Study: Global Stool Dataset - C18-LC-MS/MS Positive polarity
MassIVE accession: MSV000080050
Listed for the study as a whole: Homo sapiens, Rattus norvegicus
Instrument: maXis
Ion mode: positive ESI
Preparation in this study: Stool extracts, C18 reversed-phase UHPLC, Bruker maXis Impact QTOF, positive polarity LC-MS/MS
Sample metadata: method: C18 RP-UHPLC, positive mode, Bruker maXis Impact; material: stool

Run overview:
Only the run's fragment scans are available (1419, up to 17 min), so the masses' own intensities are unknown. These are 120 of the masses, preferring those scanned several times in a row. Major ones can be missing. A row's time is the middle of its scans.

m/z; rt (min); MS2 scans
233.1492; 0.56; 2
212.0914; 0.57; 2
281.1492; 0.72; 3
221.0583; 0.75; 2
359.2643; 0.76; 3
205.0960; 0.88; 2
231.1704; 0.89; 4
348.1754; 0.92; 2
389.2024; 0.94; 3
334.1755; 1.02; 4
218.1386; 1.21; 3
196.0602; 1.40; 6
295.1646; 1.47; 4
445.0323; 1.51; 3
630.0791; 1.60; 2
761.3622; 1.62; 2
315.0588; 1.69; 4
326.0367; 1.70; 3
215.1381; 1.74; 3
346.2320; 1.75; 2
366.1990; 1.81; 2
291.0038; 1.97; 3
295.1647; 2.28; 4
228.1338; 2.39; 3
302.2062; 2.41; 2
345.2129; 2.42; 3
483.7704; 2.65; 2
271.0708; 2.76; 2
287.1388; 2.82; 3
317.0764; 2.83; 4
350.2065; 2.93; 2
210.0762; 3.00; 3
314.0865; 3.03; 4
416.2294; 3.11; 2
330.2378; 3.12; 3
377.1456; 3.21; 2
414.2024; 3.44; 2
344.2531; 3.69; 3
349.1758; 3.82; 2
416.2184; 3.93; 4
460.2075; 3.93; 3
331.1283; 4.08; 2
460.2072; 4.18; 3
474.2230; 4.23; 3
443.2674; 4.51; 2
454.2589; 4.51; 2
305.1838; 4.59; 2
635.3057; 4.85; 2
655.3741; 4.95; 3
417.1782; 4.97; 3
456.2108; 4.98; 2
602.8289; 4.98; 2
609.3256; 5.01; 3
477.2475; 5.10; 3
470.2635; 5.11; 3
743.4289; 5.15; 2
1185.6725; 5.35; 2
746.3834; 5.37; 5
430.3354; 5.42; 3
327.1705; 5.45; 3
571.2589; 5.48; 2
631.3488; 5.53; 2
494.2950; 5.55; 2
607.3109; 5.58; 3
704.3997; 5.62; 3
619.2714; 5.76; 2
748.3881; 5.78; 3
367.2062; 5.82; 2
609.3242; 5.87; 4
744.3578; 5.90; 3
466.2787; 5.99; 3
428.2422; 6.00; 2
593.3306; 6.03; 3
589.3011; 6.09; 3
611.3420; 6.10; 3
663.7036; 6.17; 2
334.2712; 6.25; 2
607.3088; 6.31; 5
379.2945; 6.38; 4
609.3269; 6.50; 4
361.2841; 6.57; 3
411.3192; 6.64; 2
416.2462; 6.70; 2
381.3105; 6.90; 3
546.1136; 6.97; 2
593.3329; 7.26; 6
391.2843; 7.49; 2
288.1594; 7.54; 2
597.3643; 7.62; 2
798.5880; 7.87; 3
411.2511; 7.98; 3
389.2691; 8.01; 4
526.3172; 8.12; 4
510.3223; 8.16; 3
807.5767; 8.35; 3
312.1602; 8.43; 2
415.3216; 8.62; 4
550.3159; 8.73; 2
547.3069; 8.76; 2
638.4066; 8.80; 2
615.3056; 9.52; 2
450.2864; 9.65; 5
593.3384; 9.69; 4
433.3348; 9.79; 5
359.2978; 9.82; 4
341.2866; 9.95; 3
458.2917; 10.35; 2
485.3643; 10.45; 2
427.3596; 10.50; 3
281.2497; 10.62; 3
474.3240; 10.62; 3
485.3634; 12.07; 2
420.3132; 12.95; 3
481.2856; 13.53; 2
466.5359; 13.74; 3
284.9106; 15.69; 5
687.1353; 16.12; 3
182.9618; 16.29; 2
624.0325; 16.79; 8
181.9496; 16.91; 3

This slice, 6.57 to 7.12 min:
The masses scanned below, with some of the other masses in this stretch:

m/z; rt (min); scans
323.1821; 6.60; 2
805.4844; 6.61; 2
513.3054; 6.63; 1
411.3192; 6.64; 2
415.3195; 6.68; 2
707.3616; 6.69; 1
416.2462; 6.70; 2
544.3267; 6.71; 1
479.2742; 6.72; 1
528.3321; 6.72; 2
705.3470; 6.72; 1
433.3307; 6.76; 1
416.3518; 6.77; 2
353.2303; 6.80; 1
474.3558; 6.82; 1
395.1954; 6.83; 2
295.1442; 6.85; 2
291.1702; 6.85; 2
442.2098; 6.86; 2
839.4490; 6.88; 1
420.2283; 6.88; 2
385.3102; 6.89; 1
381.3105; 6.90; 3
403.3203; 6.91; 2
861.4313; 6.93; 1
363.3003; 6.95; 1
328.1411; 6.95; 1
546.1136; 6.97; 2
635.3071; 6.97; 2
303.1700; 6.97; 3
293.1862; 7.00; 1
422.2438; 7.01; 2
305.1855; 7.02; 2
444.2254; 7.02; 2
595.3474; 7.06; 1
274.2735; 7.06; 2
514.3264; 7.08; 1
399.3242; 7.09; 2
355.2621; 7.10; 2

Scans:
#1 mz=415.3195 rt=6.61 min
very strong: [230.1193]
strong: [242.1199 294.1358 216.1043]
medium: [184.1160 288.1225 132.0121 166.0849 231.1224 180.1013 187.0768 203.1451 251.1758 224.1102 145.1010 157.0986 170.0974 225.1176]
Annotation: Best ion formula, uncertain: C27H43O3+. This scan alone may not settle the call. Some main peaks are unassigned, so the spectrum may be mixed.

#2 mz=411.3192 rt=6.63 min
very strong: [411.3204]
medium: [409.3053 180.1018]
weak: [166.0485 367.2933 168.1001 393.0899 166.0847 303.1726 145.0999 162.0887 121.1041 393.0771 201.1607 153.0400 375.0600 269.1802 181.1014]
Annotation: Tentative formulas, best first: C23H43N2O4+, score 0.53. If right, neutral C23H42N2O4, [M+H]+. Assuming C23H43N2O4+: fragments: 367.2933 C21H39N2O3+, 201.1607 C10H21N2O2+, 181.1014 C14H13+, 180.1018 C10H14NO2+, 168.1001 C9H14NO2+, 166.0847 C9H12NO2+, 166.0485 C8H8NO3+, 145.0999 C11H13+.

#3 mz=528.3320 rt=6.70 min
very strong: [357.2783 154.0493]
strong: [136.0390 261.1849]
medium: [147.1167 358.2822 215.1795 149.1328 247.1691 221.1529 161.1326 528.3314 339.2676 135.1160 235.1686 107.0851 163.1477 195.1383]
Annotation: C31H46NO6+; most likely C31H45NO6 as [M+H]+. No structure assigned. Estimated probability 0.98. Class: Steroids and steroid derivatives.
Peak assignments:
528.3314: C31H46NO6+ precursor
357.2783: C24H37O2+
339.2676: C24H35O+
261.1849: C17H25O2+
247.1691: C16H23O2+
235.1686: C15H23O2+
221.1529: C14H21O2+
215.1795: C16H23+
195.1383: C12H19O2+
163.1477: C12H19+
161.1326: C12H17+
154.0493: C7H8NO3+
149.1328: C11H17+
147.1167: C11H15+
136.0390: C7H6NO2+
135.1160: C10H15+
107.0851: C8H11+

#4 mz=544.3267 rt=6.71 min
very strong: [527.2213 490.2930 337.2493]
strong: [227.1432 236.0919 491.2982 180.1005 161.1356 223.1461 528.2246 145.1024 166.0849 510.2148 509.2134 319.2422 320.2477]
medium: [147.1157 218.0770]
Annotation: C31H46NO7+; most likely C31H45NO7 as [M+H]+. No structure assigned. Estimated probability 0.92. Class: Steroids and steroid derivatives. This scan alone may not settle the call.
Peak assignments:
491.2982: C28H43O7+
490.2930: C31H40NO4+
337.2493: C24H33O+
319.2422: C24H31+
236.0919: C12H14NO4+
227.1432: C16H19O+
223.1461: C17H19+
180.1005: C10H14NO2+
166.0849: C9H12NO2+
147.1157: C11H15+
145.1024: C11H13+
Ranked candidates for C31H45NO7 [M+H]+:
0.17 CC(CCC(=O)Nc1ccc(O)c(C(=O)O)c1)C1CCC2C3C(O)CC4CC(O)CCC4(C)C3CC(O)C12C (in silico)
0.83 other

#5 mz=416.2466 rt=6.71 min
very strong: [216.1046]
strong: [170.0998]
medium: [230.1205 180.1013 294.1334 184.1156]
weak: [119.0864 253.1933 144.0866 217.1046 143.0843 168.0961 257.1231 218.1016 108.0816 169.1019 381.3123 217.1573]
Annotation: Best ion formula, uncertain: C21H38NO5S+. This scan alone may not settle the call. Estimated probability 0.74.
Peak assignments:
294.1334: C12H24NO5S+
253.1933: C19H25+
230.1205: C11H20NO2S+
217.1573: C15H21O+
216.1046: C10H18NO2S+
184.1156: C10H18NS+
180.1013: C10H14NO2+
170.0998: C9H16NS+
169.1019: C13H13+
143.0843: C11H11+
119.0864: C9H11+
108.0816: C7H10N+

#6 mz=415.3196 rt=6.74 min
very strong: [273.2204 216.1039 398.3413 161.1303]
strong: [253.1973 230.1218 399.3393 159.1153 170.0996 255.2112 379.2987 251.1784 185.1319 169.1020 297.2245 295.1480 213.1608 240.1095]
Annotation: Best ion formula, uncertain: C27H43O3+. Estimated probability 0.80.
Peak assignments:
379.2987: C27H39O+
273.2204: C19H29O+
255.2112: C19H27+
253.1973: C19H25+
213.1608: C16H21+
185.1319: C14H17+
169.1020: C13H13+
161.1303: C12H17+
159.1153: C12H15+

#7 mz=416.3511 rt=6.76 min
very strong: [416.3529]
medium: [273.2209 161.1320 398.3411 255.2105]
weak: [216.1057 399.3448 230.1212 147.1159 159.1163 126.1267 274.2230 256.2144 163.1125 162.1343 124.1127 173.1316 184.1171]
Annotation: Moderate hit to Tomatidine, CC1CCC2(NC1)OC1CC3C4CCC5CC(O)CCC5(C)C4CCC3(C)C1C2C; C27H45NO2 as [M+H]+. The formula is firmer than the structure. Belongs to Lipids and lipid-like molecules / Steroids and steroid derivatives.
Peak assignments:
416.3529: C27H46NO2+ precursor
398.3411: C27H44NO+
273.2209: C19H29O+
255.2105: C19H27+
173.1316: C13H17+
163.1125: C11H15O+
161.1320: C12H17+
159.1163: C12H15+
147.1159: C11H15+
126.1267: C8H16N+
124.1127: C8H14N+

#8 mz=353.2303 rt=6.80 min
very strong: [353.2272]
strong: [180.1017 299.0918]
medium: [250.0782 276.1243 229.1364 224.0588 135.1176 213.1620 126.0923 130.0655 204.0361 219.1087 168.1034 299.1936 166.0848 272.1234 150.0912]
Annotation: Best ion formula, uncertain: C18H34NaO5+. This spectrum alone may not be enough to confirm it. Some main peaks are unassigned, so the spectrum may be mixed.

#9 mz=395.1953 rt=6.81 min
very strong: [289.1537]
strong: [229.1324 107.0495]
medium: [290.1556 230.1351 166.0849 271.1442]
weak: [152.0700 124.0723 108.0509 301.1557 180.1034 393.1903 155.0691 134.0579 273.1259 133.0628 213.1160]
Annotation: C23H27N2O4+; most likely C23H26N2O4 as [M+H]+. No structure assigned. Estimated probability 0.93.
Peak assignments:
289.1537: C16H21N2O3+
229.1324: C14H17N2O+
180.1034: C10H14NO2+
166.0849: C9H12NO2+
155.0691: C8H11O3+
152.0700: C8H10NO2+
134.0579: C8H8NO+
133.0628: C9H9O+
107.0495: C7H7O+

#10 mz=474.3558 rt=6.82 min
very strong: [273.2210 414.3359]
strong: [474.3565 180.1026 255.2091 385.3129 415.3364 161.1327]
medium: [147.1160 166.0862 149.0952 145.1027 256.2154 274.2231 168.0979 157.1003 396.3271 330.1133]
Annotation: Best ion formula, uncertain: C29H48NO4+. Estimated probability 0.80.
Peak assignments:
474.3565: C29H48NO4+ precursor
414.3359: C27H44NO2+
396.3271: C27H42NO+
385.3129: C26H41O2+
273.2210: C19H29O+
255.2091: C19H27+
180.1026: C10H14NO2+
166.0862: C9H12NO2+
161.1327: C12H17+
157.1003: C12H13+
149.0952: C10H13O+
147.1160: C11H15+
145.1027: C11H13+

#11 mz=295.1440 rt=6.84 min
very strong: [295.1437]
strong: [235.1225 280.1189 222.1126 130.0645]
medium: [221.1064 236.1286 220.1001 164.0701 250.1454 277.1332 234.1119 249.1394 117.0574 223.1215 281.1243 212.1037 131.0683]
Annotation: Composition C18H19N2O2+; not identified further. Estimated probability 0.99. Class: Indoles and derivatives.
Peak assignments:
295.1437: C18H19N2O2+ precursor
277.1332: C18H17N2O+
249.1394: C17H17N2+
235.1225: C16H15N2+
223.1215: C15H15N2+
221.1064: C15H13N2+
164.0701: C9H10NO2+
130.0645: C9H8N+

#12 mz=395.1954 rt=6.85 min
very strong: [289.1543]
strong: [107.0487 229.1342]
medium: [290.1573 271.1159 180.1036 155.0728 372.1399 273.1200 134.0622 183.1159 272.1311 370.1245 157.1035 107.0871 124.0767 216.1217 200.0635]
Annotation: C23H27N2O4+; most likely C23H26N2O4 as [M+H]+. No structure assigned. This scan alone may not settle the call. Estimated probability 0.72.
Peak assignments:
289.1543: C16H21N2O3+
273.1200: C15H17N2O3+
229.1342: C14H17N2O+
216.1217: C10H18NO4+
183.1159: C14H15+
124.0767: C7H10NO+
107.0871: C8H11+
107.0487: C7H7O+

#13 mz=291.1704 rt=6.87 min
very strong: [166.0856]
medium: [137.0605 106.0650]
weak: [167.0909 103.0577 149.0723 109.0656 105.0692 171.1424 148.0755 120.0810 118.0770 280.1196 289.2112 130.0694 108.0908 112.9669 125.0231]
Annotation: C16H23N2O3+; most likely C16H22N2O3 as [M+H]+. No structure assigned. This scan alone may not settle the call. Estimated probability 0.73.
Peak assignments:
166.0856: C9H12NO2+
149.0723: C8H9N2O+
148.0755: C9H10NO+
137.0605: C8H9O2+
125.0231: C6H5O3+
120.0810: C8H10N+
109.0656: C7H9O+
106.0650: C7H8N+
105.0692: C8H9+

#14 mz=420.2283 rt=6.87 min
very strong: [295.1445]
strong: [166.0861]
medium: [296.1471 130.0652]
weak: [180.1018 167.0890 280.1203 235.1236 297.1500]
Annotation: Best ion formula, uncertain: C25H30N3O3+. Estimated probability 0.61.
Peak assignments:
180.1018: C10H14NO2+
166.0861: C9H12NO2+
130.0652: C9H8N+

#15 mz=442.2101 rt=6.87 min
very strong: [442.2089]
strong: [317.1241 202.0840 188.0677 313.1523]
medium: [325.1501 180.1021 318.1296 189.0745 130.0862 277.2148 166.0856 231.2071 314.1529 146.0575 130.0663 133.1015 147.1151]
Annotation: C25H29N3NaO3+; most likely C25H29N3O3 as [M+Na]+. No structure assigned. This scan alone may not settle the call. Estimated probability 0.73.
Peak assignments:
442.2089: C25H29N3NaO3+ precursor
188.0677: C9H11NNaO2+
180.1021: C10H14NO2+
166.0856: C9H12NO2+
133.1015: C10H13+
130.0862: C6H12NO2+
130.0663: C9H8N+

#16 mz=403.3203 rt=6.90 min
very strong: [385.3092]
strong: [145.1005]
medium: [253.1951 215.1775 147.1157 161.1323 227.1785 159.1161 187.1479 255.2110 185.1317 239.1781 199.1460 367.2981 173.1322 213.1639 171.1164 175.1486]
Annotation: C26H43O3+; most likely C26H46O5 as [M+H-2H2O]+. No structure assigned. Estimated probability 0.87. Class: Steroids and steroid derivatives.
Peak assignments:
385.3092: C26H41O2+
367.2981: C26H39O+
255.2110: C19H27+
227.1785: C17H23+
215.1775: C16H23+
213.1639: C16H21+
199.1460: C15H19+
187.1479: C14H19+
185.1317: C14H17+
175.1486: C13H19+
173.1322: C13H17+
171.1164: C13H15+
161.1323: C12H17+
159.1161: C12H15+
147.1157: C11H15+
145.1005: C11H13+
Ranked candidates for C26H46O5 [M+H-2H2O]+:
0.19 CC(CCC(O)CCO)C1CCC2C3C(O)CC4CC(O)CCC4(C)C3CC(O)C12C
0.10 CC(CCCC(O)CO)C1CCC2C3C(O)CC4CC(O)CCC4(C)C3CC(O)C12C (in silico)
0.06 CC(O)C(O)CCC(C)C1CCC2C3C(O)CC4CC(O)CCC4(C)C3CC(O)C12C
0.05 CC(CC(O)CCCO)C1CCC2C3C(O)CC4CC(O)CCC4(C)C3CC(O)C12C
0.60 other

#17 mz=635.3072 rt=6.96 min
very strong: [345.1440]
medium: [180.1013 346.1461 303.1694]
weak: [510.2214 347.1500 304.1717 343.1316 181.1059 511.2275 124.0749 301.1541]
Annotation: C34H43N4O8+; most likely C34H42N4O8 as [M+H]+. No structure assigned. Estimated probability 0.86. Class: Tetrapyrroles and derivatives.
Peak assignments:
303.1694: C17H23N2O3+
180.1013: C10H14NO2+

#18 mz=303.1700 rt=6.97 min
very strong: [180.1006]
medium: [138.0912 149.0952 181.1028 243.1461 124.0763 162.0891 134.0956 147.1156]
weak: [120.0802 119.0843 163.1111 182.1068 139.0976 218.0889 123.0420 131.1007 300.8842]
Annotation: [M+H]+ of C17H22N2O3; a weak lead is CCC1=C(C)C(=O)NC1=Cc1[nH]c(C)c(CCC(=O)O)c1C or something close to it. Estimated probability 0.51. Class: Tetrapyrroles and derivatives. This scan alone may not settle the call.
Peak assignments:
243.1461: C15H19N2O+
180.1006: C10H14NO2+
163.1111: C11H15O+
162.0891: C10H12NO+
149.0952: C10H13O+
147.1156: C11H15+
138.0912: C8H12NO+
134.0956: C9H12N+
124.0763: C7H10NO+
123.0420: C7H7O2+
120.0802: C8H10N+
119.0843: C9H11+
Ranked candidates for C17H22N2O3 [M+H]+:
0.18 CCC1=C(C)C(=O)NC1=Cc1[nH]c(C)c(CCC(=O)O)c1C
0.04 CCC1=C(CC)C(=Cc2[nH]cc(CCC(=O)O)c2C)NC1=O
0.03 CCC1=C(C)C(=O)NC1=Cc1cc(C)c(CCCC(=O)O)[nH]1
0.75 other

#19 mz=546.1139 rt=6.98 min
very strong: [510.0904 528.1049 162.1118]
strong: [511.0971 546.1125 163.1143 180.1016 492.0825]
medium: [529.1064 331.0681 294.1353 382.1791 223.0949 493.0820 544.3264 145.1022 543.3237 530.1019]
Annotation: Best ion formula, uncertain: C27H20N3O10+. Estimated probability 0.55.
Peak assignments:
546.1125: C27H20N3O10+ precursor
528.1049: C27H18N3O9+
510.0904: C27H16N3O8+
493.0820: C24H17N2O10+
492.0825: C27H14N3O7+
Ranked candidates for C27H19N3O10 [M+H]+:
0.10 O=C(O)c1cc(N=C2C=C(Nc3ccc(O)c(C(=O)O)c3)C(=Nc3ccc(O)c(C(=O)O)c3)C=C2O)ccc1O
0.90 other

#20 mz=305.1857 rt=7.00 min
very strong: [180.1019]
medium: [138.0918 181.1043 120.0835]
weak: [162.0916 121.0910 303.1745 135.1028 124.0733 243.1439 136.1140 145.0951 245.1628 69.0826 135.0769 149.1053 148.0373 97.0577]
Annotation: C17H25N2O3+; most likely C17H24N2O3 as [M+H]+. No structure assigned. This scan alone may not settle the call. Estimated probability 0.90.
Peak assignments:
245.1628: C15H21N2O+
180.1019: C10H14NO2+
162.0916: C10H12NO+
145.0951: C6H13N2O2+
138.0918: C8H12NO+
135.1028: C6H15O3+

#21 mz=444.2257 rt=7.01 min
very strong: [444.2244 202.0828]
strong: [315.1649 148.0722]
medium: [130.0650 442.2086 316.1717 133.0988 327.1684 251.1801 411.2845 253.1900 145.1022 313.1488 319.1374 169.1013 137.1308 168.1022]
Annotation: C25H31N3NaO3+; most likely C25H31N3O3 as [M+Na]+. No structure assigned. Another ion of the same compound would help confirm this. Estimated probability 0.82.
Peak assignments:
444.2244: C25H31N3NaO3+ precursor
319.1374: C18H20N2NaO2+
316.1717: C22H22NO+
315.1649: C16H24N2NaO3+
313.1488: C16H22N2NaO3+
251.1801: C19H23+
202.0828: C10H13NNaO2+
169.1013: C13H13+
168.1022: C9H14NO2+
145.1022: C11H13+
130.0650: C9H8N+

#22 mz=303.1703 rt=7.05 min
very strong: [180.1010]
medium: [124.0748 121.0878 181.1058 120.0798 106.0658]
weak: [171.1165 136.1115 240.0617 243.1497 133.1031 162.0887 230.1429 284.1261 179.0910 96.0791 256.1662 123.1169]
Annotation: [M+H]+ of C17H22N2O3; a weak lead is CCC1=C(C)C(=O)NC1=Cc1[nH]c(C)c(CCC(=O)O)c1C or something close to it. This scan alone may not settle the call. Estimated probability 0.51.
Peak assignments:
243.1497: C15H19N2O+
180.1010: C10H14NO2+
171.1165: C13H15+
136.1115: C9H14N+
124.0748: C7H10NO+
123.1169: C9H15+
120.0798: C8H10N+
106.0658: C7H8N+
96.0791: C6H10N+
Ranked candidates for C17H22N2O3 [M+H]+:
0.18 CCC1=C(C)C(=O)NC1=Cc1[nH]c(C)c(CCC(=O)O)c1C
0.04 CCC1=C(CC)C(=Cc2[nH]cc(CCC(=O)O)c2C)NC1=O
0.03 CCC1=C(C)C(=O)NC1=Cc1cc(C)c(CCCC(=O)O)[nH]1
0.75 other

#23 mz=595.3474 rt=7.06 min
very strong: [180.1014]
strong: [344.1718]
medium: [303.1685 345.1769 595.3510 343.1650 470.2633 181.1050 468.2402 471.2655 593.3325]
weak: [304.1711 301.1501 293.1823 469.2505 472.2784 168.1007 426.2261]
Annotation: Best ion formula, uncertain: C33H45N4O6+. The selected precursor is its M+2 isotope peak. Estimated probability 0.51.

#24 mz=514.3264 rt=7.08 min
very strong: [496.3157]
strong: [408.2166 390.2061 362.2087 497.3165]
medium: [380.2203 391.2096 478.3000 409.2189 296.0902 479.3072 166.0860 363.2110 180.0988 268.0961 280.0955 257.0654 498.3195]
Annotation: Precursor loses H2O to 496.3157, 2 H2O to 478.3000.

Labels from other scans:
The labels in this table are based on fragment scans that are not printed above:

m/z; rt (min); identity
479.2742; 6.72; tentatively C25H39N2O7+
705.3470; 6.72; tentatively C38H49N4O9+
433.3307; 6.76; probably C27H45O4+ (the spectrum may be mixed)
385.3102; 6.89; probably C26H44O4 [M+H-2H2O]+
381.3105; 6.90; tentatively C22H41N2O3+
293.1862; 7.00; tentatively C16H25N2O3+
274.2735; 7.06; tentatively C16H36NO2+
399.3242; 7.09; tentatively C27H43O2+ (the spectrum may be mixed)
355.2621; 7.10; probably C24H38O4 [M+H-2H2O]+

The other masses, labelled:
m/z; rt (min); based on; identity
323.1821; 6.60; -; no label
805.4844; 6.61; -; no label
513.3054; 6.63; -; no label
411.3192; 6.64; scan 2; no label
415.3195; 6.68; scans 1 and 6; tentatively C27H43O3+ (the spectrum may be mixed)
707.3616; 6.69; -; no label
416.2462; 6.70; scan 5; tentatively C21H38NO5S+
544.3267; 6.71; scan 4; probably C31H45NO7 [M+H]+
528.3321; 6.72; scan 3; probably C31H45NO6 [M+H]+
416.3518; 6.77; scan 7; tentatively Tomatidine or an isomer, C27H45NO2 [M+H]+
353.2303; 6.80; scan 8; tentatively C18H34NaO5+ (the spectrum may be mixed)
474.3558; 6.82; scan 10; tentatively C29H48NO4+
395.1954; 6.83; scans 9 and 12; probably C23H26N2O4 [M+H]+
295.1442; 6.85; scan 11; C18H19N2O2+
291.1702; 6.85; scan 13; probably C16H22N2O3 [M+H]+
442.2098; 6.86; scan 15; probably C25H29N3O3 [M+Na]+
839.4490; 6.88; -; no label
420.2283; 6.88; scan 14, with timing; probably [M+H]+ of the molecule that gives 442.2098 (C25H29N3O3)
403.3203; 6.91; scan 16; probably C26H46O5 [M+H-2H2O]+
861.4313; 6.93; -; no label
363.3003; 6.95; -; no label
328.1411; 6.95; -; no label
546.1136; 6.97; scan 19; tentatively C27H20N3O10+
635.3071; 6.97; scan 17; probably C34H42N4O8 [M+H]+
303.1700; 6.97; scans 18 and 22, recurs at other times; tentatively CCC1=C(C)C(=O)NC1=Cc1[nH]c(C)c(CCC(=O)O)c1C or an isomer, C17H22N2O3 [M+H]+ (perhaps background, or a peak's tail)
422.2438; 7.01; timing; probably [M+H]+ of the molecule that gives 444.2254 (C25H31N3O3)
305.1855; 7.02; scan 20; probably C17H24N2O3 [M+H]+
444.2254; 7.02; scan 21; probably C25H31N3O3 [M+Na]+
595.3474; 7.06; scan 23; perhaps an isotope peak of C33H45N4O6+
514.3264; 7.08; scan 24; no label

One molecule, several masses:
- At 6.86 min, 2 masses probably come from one molecule, C25H29N3O3: 442.2098 [M+Na]+ and 420.2283 [M+H]+.
- At 7.02 min, 2 masses probably come from one molecule, C25H31N3O3: 444.2254 [M+Na]+ and 422.2438 [M+H]+.